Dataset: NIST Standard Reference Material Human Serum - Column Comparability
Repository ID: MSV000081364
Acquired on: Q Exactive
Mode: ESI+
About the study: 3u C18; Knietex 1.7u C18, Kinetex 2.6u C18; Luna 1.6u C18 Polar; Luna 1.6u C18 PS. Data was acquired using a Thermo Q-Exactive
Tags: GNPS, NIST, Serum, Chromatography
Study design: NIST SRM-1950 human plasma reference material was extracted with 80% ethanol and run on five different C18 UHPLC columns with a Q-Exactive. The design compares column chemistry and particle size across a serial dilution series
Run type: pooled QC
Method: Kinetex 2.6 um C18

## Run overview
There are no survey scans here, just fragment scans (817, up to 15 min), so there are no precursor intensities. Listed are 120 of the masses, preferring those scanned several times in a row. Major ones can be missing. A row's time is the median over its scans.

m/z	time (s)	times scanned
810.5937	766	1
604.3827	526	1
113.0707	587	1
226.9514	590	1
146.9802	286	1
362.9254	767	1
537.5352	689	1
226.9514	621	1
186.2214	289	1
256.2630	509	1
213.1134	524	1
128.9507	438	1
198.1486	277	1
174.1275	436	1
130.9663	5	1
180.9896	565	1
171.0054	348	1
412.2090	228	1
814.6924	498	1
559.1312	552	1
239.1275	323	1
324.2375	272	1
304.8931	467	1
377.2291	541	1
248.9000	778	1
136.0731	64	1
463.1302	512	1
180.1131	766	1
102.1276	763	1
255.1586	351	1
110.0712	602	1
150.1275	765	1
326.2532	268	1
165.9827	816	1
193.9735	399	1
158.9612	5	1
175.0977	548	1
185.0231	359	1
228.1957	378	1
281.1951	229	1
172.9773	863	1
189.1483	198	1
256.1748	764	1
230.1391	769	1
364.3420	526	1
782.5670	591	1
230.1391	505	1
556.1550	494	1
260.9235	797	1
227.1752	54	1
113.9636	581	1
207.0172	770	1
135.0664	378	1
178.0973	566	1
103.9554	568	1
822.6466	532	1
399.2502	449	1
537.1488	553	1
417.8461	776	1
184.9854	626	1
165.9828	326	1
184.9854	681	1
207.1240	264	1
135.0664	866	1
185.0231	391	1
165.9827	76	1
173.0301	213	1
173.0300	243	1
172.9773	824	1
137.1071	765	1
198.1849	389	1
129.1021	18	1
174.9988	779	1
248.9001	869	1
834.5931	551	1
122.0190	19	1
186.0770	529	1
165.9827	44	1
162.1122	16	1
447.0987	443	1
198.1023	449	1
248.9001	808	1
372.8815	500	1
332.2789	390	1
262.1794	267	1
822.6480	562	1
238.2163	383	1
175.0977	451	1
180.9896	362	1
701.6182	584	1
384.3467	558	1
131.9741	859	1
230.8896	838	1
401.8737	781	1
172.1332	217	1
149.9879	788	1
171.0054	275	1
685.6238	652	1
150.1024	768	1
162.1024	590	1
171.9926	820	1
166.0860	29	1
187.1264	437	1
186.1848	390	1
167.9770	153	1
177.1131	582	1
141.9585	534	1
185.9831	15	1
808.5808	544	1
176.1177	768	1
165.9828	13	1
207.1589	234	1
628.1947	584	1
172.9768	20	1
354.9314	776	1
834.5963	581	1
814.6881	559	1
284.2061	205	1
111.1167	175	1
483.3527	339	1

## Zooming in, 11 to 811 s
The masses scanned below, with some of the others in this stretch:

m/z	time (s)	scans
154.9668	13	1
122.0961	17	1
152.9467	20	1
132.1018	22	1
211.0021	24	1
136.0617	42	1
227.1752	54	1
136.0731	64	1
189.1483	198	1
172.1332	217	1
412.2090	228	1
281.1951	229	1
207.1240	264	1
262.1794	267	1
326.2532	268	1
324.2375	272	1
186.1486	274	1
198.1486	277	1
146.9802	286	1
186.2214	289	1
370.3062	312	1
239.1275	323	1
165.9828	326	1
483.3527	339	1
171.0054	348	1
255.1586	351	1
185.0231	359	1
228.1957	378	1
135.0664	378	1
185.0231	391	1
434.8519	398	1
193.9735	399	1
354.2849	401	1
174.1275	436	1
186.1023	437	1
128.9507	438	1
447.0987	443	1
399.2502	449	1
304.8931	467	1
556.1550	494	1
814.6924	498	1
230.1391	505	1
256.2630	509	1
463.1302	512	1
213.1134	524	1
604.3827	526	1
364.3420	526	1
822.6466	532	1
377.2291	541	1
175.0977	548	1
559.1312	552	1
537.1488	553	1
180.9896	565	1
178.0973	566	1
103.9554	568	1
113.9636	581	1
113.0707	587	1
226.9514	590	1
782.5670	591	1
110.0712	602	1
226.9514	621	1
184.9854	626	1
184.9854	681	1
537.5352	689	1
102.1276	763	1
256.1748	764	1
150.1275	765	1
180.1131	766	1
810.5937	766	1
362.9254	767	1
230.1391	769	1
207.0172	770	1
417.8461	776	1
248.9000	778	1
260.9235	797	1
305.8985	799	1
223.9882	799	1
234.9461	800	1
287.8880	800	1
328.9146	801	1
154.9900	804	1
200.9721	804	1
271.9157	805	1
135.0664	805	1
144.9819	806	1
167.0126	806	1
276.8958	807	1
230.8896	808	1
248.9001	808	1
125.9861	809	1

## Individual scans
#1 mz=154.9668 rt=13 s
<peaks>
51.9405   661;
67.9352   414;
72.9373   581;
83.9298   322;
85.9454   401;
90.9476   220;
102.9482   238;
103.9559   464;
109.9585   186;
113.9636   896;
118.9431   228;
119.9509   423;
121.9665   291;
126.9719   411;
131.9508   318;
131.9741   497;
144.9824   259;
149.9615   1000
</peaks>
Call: Reads as inorganic or metal-containing ion.

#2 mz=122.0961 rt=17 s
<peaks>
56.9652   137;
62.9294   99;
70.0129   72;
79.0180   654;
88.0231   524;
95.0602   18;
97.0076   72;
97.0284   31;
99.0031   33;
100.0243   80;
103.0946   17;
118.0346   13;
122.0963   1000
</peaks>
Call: Tentative composition C8H12N+. This spectrum alone may not be enough to confirm it.

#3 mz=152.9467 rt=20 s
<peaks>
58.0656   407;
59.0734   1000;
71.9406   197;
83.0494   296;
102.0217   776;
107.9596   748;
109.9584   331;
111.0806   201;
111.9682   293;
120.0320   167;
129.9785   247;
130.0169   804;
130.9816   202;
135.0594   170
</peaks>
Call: No formula scored well. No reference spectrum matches.

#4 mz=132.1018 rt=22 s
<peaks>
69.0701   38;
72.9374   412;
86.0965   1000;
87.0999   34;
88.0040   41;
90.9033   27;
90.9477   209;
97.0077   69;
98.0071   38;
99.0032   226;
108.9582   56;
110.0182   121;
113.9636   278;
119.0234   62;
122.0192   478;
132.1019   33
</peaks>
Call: Losses from the precursor: CH2O2 to 86.0965. Tentatively Leucine, CC(C)CC(N)C(=O)O or a related isomer (C6H13NO2, [M+H]+). Some main peaks are unassigned, so the spectrum may be mixed.

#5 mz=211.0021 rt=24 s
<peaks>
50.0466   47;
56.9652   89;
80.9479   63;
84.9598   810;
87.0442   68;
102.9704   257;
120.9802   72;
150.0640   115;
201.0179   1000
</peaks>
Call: Reads as inorganic or metal-containing ion.

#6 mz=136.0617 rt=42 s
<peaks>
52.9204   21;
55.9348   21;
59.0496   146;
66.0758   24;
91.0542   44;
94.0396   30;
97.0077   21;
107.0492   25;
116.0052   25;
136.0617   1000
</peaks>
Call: Tentative composition C5H6N5+.

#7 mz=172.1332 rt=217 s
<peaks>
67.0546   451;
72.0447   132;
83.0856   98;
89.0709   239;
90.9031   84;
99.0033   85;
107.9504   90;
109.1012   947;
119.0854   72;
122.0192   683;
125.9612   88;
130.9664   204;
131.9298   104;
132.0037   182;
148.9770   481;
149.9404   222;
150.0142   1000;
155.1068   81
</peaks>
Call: Tentative composition C9H18NO2+. This spectrum alone may not be enough to confirm it. Some main peaks are unassigned, so the spectrum may be mixed.

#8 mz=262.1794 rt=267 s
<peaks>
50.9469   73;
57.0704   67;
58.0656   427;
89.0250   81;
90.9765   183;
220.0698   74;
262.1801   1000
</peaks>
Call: Assigned ions: 58.0656 C3H8N+, 57.0704 C4H9+. Tentative composition C16H24NO2+.
Structure candidates for C16H25NO3 [M+H-H2O]+, most likely first:
Axomadol, COc1cccc(C2(O)CC(O)CCC2CN(C)C)c1 (10%)
other (90%)

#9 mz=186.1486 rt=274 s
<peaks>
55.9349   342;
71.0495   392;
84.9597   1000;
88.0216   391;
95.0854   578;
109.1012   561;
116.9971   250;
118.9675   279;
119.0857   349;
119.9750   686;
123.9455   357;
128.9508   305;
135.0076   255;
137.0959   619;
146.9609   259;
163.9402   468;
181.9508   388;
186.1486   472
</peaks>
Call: Losses from the precursor: C3H9NO2 to 95.0854. Tentative composition C10H20NO2+. This spectrum alone may not be enough to confirm it. Some main peaks are unassigned, so the spectrum may be mixed.

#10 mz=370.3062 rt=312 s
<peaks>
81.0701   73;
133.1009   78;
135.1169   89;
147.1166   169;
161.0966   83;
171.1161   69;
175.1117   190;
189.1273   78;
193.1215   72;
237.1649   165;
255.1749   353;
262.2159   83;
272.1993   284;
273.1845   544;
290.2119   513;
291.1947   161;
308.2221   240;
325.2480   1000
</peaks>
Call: Losses from the precursor: C2H7N to 325.2480. No formula scored well. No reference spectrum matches.

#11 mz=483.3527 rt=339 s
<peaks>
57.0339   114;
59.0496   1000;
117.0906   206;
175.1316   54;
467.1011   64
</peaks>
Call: Fragment formulas: 117.0906 C6H13O2+, 59.0496 C3H7O+, 57.0339 C3H5O+. Likely PPG (8), CC(O)COC(C)COC(C)COC(C)COC(C)COC(C)COC(C)COC(C)CO (C24H50O9, [M+H]+).
Structure candidates for C24H50O9 [M+H]+, most likely first:
PPG (8), CC(O)COC(C)COC(C)COC(C)COC(C)COC(C)COC(C)COC(C)CO (87%)
other (13%)

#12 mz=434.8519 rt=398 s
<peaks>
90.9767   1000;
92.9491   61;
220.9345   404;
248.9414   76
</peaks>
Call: Reads as inorganic or metal-containing ion.

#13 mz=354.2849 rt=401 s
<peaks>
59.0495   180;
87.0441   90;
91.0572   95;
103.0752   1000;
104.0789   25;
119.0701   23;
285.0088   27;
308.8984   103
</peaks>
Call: Assigned ions: 103.0752 C5H11O2+, 59.0495 C3H7O+. C17H40NO6+; most likely C17H36O6 as [M+NH4]+. No structure assigned.
Structure candidates for C17H36O6 [M+NH4]+, most likely first:
CCCCOCCOCCOCOCCOCCOCCCC (21%)
CCCCCCOCCOCCOCCOCCOCCOC (7%)
other (72%)

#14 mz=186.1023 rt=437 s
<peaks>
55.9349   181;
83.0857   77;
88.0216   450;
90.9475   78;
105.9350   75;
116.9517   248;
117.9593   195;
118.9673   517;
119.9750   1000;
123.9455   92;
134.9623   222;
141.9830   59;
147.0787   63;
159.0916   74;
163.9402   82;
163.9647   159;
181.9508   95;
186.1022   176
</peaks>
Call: No formula scored well. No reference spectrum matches.

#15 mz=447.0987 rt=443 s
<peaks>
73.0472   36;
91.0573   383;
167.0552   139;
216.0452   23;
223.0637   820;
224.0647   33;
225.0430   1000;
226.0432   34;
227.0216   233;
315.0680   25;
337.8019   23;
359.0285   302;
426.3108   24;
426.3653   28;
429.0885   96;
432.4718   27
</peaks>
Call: Reads as siloxane background ion.

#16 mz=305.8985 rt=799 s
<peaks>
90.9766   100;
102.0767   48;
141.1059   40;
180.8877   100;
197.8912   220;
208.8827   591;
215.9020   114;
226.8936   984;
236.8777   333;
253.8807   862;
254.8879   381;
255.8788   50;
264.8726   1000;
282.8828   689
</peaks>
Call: Reads as inorganic or metal-containing ion.

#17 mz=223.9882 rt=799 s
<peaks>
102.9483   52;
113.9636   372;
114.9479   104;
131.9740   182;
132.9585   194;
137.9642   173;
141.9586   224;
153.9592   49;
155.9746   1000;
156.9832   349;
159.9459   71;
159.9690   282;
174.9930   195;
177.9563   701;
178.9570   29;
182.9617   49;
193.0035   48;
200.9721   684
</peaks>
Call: Reads as inorganic or metal-containing ion.

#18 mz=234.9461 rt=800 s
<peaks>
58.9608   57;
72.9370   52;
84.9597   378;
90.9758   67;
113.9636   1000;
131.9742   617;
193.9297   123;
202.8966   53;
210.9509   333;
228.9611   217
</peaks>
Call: Reads as inorganic or metal-containing ion.

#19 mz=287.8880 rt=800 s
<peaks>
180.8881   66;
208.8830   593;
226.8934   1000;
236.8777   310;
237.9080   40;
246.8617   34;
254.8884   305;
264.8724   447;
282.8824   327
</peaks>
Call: Reads as inorganic or metal-containing ion.

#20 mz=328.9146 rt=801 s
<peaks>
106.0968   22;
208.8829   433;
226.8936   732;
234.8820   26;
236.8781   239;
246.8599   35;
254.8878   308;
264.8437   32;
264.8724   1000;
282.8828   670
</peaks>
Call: Reads as inorganic or metal-containing ion.

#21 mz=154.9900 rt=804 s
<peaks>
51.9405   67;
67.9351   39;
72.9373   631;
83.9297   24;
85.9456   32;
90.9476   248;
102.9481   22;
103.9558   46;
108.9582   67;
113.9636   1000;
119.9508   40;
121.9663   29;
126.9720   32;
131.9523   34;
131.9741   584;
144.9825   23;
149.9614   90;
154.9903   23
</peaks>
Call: Reads as inorganic or metal-containing ion.

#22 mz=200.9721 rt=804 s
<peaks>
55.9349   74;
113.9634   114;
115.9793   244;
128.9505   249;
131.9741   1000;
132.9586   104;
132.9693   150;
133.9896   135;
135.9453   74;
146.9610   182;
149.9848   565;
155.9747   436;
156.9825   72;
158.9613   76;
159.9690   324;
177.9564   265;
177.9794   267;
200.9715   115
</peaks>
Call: Likely iron adduct ion: FeC5H7NO4+.

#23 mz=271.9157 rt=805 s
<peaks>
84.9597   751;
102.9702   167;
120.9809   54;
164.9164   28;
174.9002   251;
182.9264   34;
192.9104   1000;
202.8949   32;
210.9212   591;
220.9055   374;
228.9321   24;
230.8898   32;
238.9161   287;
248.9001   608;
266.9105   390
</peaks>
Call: Reads as inorganic or metal-containing ion.

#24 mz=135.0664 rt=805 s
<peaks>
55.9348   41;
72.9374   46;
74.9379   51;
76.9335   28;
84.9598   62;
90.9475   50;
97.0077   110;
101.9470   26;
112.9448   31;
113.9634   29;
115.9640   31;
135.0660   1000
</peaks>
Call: Tentative composition C6H7N4+.

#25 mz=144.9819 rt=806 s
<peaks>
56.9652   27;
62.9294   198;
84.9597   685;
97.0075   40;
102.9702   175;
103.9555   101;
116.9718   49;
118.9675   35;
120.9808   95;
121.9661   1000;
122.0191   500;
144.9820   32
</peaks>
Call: Reads as inorganic or metal-containing ion.

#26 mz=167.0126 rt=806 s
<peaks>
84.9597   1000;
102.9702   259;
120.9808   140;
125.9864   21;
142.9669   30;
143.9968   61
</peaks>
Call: Reads as inorganic or metal-containing ion.

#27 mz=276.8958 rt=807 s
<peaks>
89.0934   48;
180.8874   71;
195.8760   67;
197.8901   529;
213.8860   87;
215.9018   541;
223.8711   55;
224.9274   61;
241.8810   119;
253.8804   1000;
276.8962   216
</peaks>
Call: Reads as inorganic or metal-containing ion.

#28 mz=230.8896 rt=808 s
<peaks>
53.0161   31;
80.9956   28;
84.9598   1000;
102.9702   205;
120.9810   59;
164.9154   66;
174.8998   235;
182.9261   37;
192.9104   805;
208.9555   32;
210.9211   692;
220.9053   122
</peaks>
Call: Reads as inorganic or metal-containing ion.

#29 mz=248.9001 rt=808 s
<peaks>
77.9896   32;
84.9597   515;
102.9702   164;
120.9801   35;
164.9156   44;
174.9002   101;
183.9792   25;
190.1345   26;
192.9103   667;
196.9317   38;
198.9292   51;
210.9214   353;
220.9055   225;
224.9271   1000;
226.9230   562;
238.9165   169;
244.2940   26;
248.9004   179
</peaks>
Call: Reads as inorganic or metal-containing ion.

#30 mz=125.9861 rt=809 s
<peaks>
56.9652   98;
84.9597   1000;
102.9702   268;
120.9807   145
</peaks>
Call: Likely calcium adduct ion: CaC3H4NO2+.

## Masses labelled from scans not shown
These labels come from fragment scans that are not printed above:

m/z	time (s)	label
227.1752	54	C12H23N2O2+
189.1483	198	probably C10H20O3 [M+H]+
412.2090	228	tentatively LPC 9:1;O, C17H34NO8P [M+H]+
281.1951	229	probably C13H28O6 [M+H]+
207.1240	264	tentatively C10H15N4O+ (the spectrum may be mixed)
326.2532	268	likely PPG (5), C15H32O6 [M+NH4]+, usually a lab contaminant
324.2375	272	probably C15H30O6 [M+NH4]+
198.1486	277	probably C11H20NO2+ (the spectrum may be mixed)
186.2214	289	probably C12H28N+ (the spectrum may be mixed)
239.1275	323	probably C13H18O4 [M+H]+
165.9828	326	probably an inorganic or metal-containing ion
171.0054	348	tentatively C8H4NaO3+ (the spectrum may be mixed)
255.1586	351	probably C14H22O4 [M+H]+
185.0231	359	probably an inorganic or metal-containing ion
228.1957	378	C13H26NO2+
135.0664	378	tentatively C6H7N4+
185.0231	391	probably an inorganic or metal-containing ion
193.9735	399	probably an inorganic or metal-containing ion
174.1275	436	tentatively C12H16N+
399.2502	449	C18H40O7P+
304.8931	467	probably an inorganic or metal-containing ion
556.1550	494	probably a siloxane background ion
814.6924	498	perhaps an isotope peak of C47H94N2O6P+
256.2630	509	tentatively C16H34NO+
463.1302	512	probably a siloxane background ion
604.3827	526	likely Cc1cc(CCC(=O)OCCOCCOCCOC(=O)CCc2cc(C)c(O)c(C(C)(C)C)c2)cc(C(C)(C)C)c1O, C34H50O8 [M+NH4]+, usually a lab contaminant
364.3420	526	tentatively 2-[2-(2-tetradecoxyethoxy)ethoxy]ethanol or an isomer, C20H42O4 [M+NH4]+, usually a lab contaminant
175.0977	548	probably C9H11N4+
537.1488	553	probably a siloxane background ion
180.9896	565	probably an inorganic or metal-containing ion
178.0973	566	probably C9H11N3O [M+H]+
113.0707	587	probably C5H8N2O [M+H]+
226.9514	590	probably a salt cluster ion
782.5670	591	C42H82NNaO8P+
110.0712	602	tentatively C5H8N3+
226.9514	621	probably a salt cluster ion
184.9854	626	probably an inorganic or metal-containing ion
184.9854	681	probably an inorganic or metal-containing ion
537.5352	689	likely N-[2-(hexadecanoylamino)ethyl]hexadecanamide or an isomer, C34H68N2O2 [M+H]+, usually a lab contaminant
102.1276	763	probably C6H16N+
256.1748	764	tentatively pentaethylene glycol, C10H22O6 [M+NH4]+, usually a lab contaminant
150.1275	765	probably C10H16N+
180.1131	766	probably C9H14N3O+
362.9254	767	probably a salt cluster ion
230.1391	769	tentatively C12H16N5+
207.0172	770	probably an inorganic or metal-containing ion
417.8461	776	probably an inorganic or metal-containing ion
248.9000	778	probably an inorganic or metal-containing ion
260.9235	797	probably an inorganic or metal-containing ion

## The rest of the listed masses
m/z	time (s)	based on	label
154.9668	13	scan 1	probably an inorganic or metal-containing ion
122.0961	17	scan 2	tentatively C8H12N+
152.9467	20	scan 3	unlabelled
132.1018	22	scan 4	tentatively Leucine or an isomer, C6H13NO2 [M+H]+ (the spectrum may be mixed)
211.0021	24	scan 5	probably an inorganic or metal-containing ion
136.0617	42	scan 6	tentatively C5H6N5+
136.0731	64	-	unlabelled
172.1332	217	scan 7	tentatively C9H18NO2+ (the spectrum may be mixed)
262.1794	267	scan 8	tentatively C16H24NO2+
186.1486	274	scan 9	tentatively C10H20NO2+ (the spectrum may be mixed)
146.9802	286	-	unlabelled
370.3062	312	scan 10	unlabelled
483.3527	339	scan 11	likely PPG (8), C24H50O9 [M+H]+, usually a lab contaminant
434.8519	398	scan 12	probably an inorganic or metal-containing ion
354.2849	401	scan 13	probably C17H36O6 [M+NH4]+
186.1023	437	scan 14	unlabelled
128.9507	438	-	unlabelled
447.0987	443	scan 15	probably a siloxane background ion
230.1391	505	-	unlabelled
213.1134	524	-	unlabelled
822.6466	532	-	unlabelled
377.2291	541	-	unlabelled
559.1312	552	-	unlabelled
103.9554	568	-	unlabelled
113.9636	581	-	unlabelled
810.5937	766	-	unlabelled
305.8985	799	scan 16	probably an inorganic or metal-containing ion
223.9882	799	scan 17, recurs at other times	probably an inorganic or metal-containing ion (perhaps background, or a peak's tail)
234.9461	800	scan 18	probably an inorganic or metal-containing ion
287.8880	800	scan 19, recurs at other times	probably an inorganic or metal-containing ion (perhaps background, or a peak's tail)
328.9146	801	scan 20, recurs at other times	probably an inorganic or metal-containing ion (perhaps background, or a peak's tail)
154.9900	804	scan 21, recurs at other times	probably an inorganic or metal-containing ion (perhaps background, or a peak's tail)
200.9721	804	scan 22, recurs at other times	probably an iron adduct ion (perhaps background, or a peak's tail)
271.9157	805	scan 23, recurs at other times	probably an inorganic or metal-containing ion (perhaps background, or a peak's tail)
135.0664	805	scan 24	tentatively C6H7N4+
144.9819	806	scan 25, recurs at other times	probably an inorganic or metal-containing ion (perhaps background, or a peak's tail)
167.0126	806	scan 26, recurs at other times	probably an inorganic or metal-containing ion (perhaps background, or a peak's tail)
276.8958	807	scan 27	probably an inorganic or metal-containing ion
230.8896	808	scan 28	probably an inorganic or metal-containing ion
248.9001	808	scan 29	probably an inorganic or metal-containing ion
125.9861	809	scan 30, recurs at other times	probably a calcium adduct ion (perhaps background, or a peak's tail)